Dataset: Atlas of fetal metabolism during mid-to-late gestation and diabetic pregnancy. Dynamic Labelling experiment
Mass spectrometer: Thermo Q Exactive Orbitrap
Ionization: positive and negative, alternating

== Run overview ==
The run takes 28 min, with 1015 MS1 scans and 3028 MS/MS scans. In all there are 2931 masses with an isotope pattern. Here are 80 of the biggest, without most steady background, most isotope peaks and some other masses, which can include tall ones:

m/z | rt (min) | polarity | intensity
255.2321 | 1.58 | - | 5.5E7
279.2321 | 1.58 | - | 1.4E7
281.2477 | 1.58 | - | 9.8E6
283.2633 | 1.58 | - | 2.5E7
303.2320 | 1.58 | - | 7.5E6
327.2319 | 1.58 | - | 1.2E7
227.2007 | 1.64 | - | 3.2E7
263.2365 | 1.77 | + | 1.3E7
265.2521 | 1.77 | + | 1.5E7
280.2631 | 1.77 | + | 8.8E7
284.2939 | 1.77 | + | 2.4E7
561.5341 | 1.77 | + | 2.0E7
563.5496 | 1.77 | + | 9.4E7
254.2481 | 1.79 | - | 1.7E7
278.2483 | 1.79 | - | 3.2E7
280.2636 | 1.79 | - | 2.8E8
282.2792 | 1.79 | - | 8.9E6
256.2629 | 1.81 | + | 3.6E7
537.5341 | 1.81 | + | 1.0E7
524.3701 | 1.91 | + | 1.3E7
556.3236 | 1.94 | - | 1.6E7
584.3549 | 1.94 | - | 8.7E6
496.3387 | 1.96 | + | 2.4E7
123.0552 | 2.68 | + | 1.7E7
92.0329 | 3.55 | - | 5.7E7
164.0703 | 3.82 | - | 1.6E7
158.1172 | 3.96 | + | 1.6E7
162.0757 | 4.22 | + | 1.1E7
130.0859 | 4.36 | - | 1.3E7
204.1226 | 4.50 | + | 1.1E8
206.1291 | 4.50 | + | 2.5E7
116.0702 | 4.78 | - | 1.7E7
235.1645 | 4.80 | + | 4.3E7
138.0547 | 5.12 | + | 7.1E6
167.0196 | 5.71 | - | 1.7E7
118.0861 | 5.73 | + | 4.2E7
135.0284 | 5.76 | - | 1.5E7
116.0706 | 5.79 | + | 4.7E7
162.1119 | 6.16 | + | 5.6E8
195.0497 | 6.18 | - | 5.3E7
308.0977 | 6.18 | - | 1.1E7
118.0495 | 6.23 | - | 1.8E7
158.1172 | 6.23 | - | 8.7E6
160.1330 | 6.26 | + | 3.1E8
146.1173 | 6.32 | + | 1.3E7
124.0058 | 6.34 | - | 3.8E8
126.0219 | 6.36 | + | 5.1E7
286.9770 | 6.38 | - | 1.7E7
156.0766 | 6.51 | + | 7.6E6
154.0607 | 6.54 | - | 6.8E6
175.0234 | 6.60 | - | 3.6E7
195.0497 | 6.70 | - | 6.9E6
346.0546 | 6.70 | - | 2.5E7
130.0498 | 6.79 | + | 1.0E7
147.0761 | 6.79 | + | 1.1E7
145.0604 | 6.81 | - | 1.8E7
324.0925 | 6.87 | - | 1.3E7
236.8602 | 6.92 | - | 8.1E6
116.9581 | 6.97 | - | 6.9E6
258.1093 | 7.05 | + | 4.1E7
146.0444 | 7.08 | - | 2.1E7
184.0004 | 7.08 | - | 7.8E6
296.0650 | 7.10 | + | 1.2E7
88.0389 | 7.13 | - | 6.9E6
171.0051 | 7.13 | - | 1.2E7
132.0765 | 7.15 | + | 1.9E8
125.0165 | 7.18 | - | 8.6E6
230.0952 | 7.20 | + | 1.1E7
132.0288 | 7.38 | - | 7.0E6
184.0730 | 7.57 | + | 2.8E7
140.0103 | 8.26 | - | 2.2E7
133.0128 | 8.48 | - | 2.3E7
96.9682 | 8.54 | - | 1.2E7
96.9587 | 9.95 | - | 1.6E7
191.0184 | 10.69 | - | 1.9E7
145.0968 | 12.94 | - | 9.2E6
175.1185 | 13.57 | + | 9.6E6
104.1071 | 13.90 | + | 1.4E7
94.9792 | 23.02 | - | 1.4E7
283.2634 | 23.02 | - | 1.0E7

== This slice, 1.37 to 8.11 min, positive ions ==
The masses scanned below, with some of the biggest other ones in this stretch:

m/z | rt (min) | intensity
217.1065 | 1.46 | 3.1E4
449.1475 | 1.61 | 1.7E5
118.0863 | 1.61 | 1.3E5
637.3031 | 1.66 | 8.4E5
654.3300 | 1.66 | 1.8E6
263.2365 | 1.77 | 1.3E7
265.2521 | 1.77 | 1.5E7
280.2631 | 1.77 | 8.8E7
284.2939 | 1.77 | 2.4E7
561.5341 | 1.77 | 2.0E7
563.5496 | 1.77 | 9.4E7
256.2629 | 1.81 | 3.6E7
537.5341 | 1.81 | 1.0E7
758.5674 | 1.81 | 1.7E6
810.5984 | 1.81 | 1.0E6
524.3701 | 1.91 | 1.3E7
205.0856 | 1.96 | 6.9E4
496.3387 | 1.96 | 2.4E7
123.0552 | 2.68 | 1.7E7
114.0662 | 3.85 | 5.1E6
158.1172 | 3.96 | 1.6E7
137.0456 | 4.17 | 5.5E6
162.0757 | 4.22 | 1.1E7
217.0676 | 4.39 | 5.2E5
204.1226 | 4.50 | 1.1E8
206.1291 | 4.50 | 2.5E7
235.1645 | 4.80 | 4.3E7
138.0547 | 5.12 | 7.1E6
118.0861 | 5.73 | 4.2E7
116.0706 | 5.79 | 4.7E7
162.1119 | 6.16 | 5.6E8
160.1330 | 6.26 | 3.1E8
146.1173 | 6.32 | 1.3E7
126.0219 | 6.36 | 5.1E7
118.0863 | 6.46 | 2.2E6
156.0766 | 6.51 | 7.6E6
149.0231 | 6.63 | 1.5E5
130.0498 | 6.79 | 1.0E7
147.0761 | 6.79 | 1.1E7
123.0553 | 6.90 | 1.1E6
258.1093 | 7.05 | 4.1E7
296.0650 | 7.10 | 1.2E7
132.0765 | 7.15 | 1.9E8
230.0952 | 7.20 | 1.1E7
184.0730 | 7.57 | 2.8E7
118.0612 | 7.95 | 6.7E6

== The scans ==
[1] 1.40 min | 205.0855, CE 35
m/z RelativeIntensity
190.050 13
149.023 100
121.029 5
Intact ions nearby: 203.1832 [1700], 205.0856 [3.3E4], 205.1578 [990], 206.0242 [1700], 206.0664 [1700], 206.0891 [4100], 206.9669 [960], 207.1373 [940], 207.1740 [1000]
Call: Ion formula C12H13O3+; adduct and structure open. (p = 1.00).
Chance of each structure for C12H14O4 [M+H-H2O]+: Diethyl phthalate, CCOC(=O)c1ccccc1C(=O)OCC 0.27 | none of these 0.73
Annotated peaks: 149.023 C8H5O3+ (loss of C4H8) | 121.029 C7H5O2+ (loss of C5H8O)

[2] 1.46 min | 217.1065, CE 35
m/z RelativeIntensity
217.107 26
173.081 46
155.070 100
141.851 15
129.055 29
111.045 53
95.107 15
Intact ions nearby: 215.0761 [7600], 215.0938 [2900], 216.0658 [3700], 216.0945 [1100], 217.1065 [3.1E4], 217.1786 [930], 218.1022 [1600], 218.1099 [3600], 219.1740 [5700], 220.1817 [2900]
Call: Ion formula probably C10H17O5+. (p = 0.85).
Annotated peaks: 217.107 precursor | 173.081 C8H13O4+ (loss of C2H4O) | 155.070 C8H11O3+ (loss of C2H6O2) | 129.055 C6H9O3+ (loss of C4H8O2) | 111.045 C6H7O2+

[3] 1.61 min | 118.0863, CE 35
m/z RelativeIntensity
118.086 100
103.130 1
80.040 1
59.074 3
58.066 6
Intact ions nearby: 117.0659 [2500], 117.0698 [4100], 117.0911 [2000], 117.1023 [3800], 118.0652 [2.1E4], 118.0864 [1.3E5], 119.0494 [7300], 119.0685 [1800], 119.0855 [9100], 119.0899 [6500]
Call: Ion formula C5H12NO2+; adduct and structure open. (p = 0.92).
Annotated peaks: 118.086 precursor | 58.066 C3H8N+ (loss of C2H4O2)

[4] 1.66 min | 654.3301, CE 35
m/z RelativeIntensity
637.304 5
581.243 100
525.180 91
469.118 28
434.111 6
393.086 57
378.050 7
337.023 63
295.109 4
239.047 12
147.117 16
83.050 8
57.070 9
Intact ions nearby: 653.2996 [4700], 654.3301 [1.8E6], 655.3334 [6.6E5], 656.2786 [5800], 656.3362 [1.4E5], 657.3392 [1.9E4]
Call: [M+NH4]+ of C33H50O8P2, probably CC(C)(C)c1ccc(OP2(=O)OCC3(CO2)COP(=O)(Oc2ccc(C(C)(C)C)cc2C(C)(C)C)OC3)c(C(C)(C)C)c1. (p = 0.72). Class: Organic phosphoric acids and derivatives.
Chance of each structure for C33H50O8P2 [M+NH4]+: CC(C)(C)c1ccc(OP2(=O)OCC3(CO2)COP(=O)(Oc2ccc(C(C)(C)C)cc2C(C)(C)C)OC3)c(C(C)(C)C)c1 0.72 | none of these 0.28
Annotated peaks: 637.304 C33H51O8P2+ (loss of NH3) | 581.243 C29H43O8P2+ (loss of C4H11N) | 525.180 C25H35O8P2+ | 469.118 C21H27O8P2+ | 434.111 C17H26NO8P2+ | 393.086 C15H23O8P2+ | 378.050 C13H18NO8P2+ | 337.023 C11H15O8P2+ | 239.047 C11H12O4P+ | 147.117 C11H15+ | 83.050 C5H7O+ | 57.070 C4H9+ (piece *C(C)(C)C)

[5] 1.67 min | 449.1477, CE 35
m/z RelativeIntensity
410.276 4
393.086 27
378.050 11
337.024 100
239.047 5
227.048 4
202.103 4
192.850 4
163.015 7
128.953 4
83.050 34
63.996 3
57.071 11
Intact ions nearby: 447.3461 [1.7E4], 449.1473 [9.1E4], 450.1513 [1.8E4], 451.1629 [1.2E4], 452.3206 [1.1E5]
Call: Ion formula probably C19H31O8P2+. (p = 0.72).
Chance of each structure for C19H30O8P2 [M+H]+: CC(C)(C)c1ccc(OP2(=O)OCC3(COP(=O)(O)OC3)CO2)c(C(C)(C)C)c1 0.51 | none of these 0.49
Annotated peaks: 393.086 C15H23O8P2+ (loss of C4H8) | 337.024 C11H15O8P2+ | 239.047 C11H12O4P+ | 163.015 C5H8O4P+ | 83.050 C5H7O+ | 57.071 C4H9+

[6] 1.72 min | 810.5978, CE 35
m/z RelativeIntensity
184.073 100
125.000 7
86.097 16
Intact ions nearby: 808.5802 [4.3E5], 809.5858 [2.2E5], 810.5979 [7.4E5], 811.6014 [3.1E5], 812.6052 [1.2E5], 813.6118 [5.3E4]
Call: Level 3: PC 38:4 | C46H84NO8P | [M+H]+.
Annotated peaks: 184.073 C5H15NO4P+ | 125.000 C2H6O4P+ | 86.097 C5H12N+

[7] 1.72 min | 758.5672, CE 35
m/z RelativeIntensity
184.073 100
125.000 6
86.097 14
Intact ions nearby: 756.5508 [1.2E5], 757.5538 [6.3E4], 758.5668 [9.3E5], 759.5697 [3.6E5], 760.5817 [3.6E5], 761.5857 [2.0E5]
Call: Level 3: PC 34:2 | C42H80NO8P | [M+H]+. Sum composition; the individual chains are not resolved.
Annotated peaks: 184.073 C5H15NO4P+ | 125.000 C2H6O4P+ | 86.097 C5H12N+

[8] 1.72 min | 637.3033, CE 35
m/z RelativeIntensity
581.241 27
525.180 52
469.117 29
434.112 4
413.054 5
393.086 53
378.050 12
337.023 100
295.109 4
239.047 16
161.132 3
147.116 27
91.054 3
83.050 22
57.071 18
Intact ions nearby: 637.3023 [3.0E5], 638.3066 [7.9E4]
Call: Appears at about the same time as scan 4, and together they fit one molecule, C33H50O8P2, as [M+NH4]+ there and [M+H]+ here. The ion is then C33H51O8P2+.
Chance of each structure for C33H50O8P2 [M+H]+: CC(C)(C)c1ccc(OP2(=O)OCC3(CO2)COP(=O)(Oc2ccc(C(C)(C)C)cc2C(C)(C)C)OC3)c(C(C)(C)C)c1 0.48 | none of these 0.52
Annotated peaks: 581.241 C29H43O8P2+ (loss of C4H8) | 525.180 C25H35O8P2+ | 469.117 C21H27O8P2+ | 413.054 C17H19O8P2+ | 393.086 C15H23O8P2+ | 337.023 C11H15O8P2+ | 295.109 C15H20O4P+ | 239.047 C11H12O4P+ | 147.116 C11H15+ | 83.050 C5H7O+ | 57.071 C4H9+

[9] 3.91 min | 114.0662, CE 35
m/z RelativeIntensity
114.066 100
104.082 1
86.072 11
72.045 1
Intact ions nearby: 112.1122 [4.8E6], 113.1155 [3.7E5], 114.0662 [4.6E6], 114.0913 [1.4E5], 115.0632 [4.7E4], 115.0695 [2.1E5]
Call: [M+H]+ of C4H7N3O, probably Creatinine, CN1CC(=O)NC1=N. (p = 0.71).
Chance of each structure: Creatinine, CN1CC(=O)NC1=N as [M+H]+ 0.71 | Creatine, CN(CC(=O)O)C(=N)N as [M+H-H2O]+ 0.05 | none of these 0.24
Annotated peaks: 114.066 precursor | 86.072 C3H8N3+ (loss of CO) | 72.045 C3H6NO+ (loss of CH2N2)

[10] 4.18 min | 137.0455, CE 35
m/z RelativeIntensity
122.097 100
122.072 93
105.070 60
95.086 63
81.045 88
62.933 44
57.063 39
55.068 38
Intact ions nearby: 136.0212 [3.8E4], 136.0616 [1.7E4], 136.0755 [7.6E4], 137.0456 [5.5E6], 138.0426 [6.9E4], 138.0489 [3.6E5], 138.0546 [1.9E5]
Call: Ion formula C5H5N4O+; adduct and structure open. Some main peaks are unassigned, so the spectrum may be mixed.

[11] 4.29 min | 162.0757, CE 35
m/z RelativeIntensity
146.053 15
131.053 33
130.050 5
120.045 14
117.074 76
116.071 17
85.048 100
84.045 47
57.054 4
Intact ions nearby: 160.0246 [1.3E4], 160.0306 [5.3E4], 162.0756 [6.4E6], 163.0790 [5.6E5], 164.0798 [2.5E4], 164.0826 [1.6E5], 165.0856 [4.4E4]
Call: Ion formula C6H12NO4+; adduct and structure open.

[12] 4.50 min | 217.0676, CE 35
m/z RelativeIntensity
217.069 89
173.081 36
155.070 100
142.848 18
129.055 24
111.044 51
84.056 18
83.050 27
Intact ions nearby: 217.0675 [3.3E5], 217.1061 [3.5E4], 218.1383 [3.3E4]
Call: Ion formula probably C7H14NaO6+. The call may need more than this one scan.

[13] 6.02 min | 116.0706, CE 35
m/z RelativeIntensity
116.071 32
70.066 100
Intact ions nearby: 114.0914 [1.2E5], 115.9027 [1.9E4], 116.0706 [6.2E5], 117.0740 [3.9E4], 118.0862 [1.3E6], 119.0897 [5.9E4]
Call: [M+H]+ of C5H9NO2, probably Proline, O=C(O)C1CCCN1. (p = 0.85). Class: Carboxylic acids and derivatives. A better scan would help confirm this.
Chance of each structure for C5H9NO2 [M+H]+: Proline, O=C(O)C1CCCN1 0.85 | none of these 0.15
Annotated peaks: 116.071 precursor | 70.066 C4H8N+ pyrrolinium (proline/pyrrolidine immonium)

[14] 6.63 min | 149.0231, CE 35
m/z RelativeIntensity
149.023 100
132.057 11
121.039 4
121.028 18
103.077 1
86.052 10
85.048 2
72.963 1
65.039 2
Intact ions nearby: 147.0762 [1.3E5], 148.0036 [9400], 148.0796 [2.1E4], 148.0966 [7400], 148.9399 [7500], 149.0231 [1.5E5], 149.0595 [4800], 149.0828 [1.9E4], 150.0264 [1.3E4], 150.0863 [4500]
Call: Ion formula C8H5O3+; adduct and structure open.

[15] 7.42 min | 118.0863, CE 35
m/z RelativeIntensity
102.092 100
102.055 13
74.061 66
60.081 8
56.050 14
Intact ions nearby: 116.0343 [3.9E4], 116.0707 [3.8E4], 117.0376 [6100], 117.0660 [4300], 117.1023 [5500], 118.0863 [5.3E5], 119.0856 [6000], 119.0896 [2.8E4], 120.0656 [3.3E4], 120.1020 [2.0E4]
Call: Ion formula C5H12NO2+; adduct and structure open.

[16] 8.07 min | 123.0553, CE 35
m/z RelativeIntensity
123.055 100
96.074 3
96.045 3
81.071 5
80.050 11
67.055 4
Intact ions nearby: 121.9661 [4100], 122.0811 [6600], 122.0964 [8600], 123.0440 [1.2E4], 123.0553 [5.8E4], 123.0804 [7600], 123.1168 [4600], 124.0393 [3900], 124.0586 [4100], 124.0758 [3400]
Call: C6H7N2O+; most likely C6H6N2O as [M+H]+. No structure assigned. (p = 0.93).
Annotated peaks: 123.055 precursor | 96.045 C5H6NO+ (loss of HCN) | 80.050 C5H6N+ (loss of HNCO) | 67.055 C5H7+ (loss of CN2O)

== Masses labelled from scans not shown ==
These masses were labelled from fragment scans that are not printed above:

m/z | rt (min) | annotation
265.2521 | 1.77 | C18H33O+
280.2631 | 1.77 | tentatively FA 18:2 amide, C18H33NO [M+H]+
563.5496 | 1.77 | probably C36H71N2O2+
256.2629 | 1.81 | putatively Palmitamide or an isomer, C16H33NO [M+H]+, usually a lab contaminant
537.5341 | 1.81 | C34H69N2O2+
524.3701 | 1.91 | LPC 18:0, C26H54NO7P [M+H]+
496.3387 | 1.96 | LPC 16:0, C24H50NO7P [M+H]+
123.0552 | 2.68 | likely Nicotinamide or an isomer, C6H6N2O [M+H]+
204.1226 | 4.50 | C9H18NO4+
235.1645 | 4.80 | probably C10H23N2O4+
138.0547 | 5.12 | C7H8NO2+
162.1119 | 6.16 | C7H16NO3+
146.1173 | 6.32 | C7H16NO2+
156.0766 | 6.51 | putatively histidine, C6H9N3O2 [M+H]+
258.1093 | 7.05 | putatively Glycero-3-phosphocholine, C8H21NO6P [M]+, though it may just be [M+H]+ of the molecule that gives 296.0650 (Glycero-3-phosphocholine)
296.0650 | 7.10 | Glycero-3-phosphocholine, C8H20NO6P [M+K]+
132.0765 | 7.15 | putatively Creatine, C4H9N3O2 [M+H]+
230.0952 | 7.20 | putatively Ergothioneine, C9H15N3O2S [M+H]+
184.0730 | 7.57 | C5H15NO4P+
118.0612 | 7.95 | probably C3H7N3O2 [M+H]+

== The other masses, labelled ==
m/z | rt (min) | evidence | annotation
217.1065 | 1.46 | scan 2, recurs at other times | tentatively C10H17O5+ (perhaps background, or a peak's tail)
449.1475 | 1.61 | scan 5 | tentatively C19H31O8P2+
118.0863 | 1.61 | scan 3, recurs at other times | C5H12NO2+ (perhaps background, or a peak's tail)
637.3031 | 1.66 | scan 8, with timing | probably [M+H]+ of the molecule that gives 654.3300 (C33H50O8P2), usually a lab contaminant
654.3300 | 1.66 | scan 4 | likely CC(C)(C)c1ccc(OP2(=O)OCC3(CO2)COP(=O)(Oc2ccc(C(C)(C)C)cc2C(C)(C)C)OC3)c(C(C)(C)C)c1, C33H50O8P2 [M+NH4]+, usually a lab contaminant
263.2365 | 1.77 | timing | probably [M+H-NH3]+ of the molecule that gives 280.2631 (tentatively FA 18:2 amide)
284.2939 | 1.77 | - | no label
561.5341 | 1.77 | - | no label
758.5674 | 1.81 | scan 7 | PC 34:2, C42H80NO8P [M+H]+
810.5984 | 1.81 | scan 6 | PC 38:4, C46H84NO8P [M+H]+
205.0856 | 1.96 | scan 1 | C12H13O3+
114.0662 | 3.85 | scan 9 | likely Creatinine, C4H7N3O [M+H]+
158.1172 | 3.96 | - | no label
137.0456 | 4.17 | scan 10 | probably C5H5N4O+ (the spectrum may be mixed)
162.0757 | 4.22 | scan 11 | probably C6H12NO4+
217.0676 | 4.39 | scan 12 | tentatively C7H14NaO6+
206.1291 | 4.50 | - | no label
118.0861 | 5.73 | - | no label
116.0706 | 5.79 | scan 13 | likely Proline, C5H9NO2 [M+H]+
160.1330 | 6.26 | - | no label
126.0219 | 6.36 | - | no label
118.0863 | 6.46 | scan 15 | probably C5H12NO2+
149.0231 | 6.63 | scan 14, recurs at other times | probably C8H5O3+ (perhaps background, or a peak's tail)
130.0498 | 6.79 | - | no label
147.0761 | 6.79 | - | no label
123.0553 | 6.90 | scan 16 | probably C6H6N2O [M+H]+

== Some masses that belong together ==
- At 1.66 min, 2 masses probably come from one molecule, likely CC(C)(C)c1ccc(OP2(=O)OCC3(CO2)COP(=O)(Oc2ccc(C(C)(C)C)cc2C(C)(C)C)OC3)c(C(C)(C)C)c1 (C33H50O8P2), usually a lab contaminant: 654.3300 [M+NH4]+ and 637.3031 [M+H]+.
- At 1.77 min, 2 masses probably come from one molecule, tentatively FA 18:2 amide (C18H33NO): 280.2631 [M+H]+ and 263.2365 [M+H-NH3]+.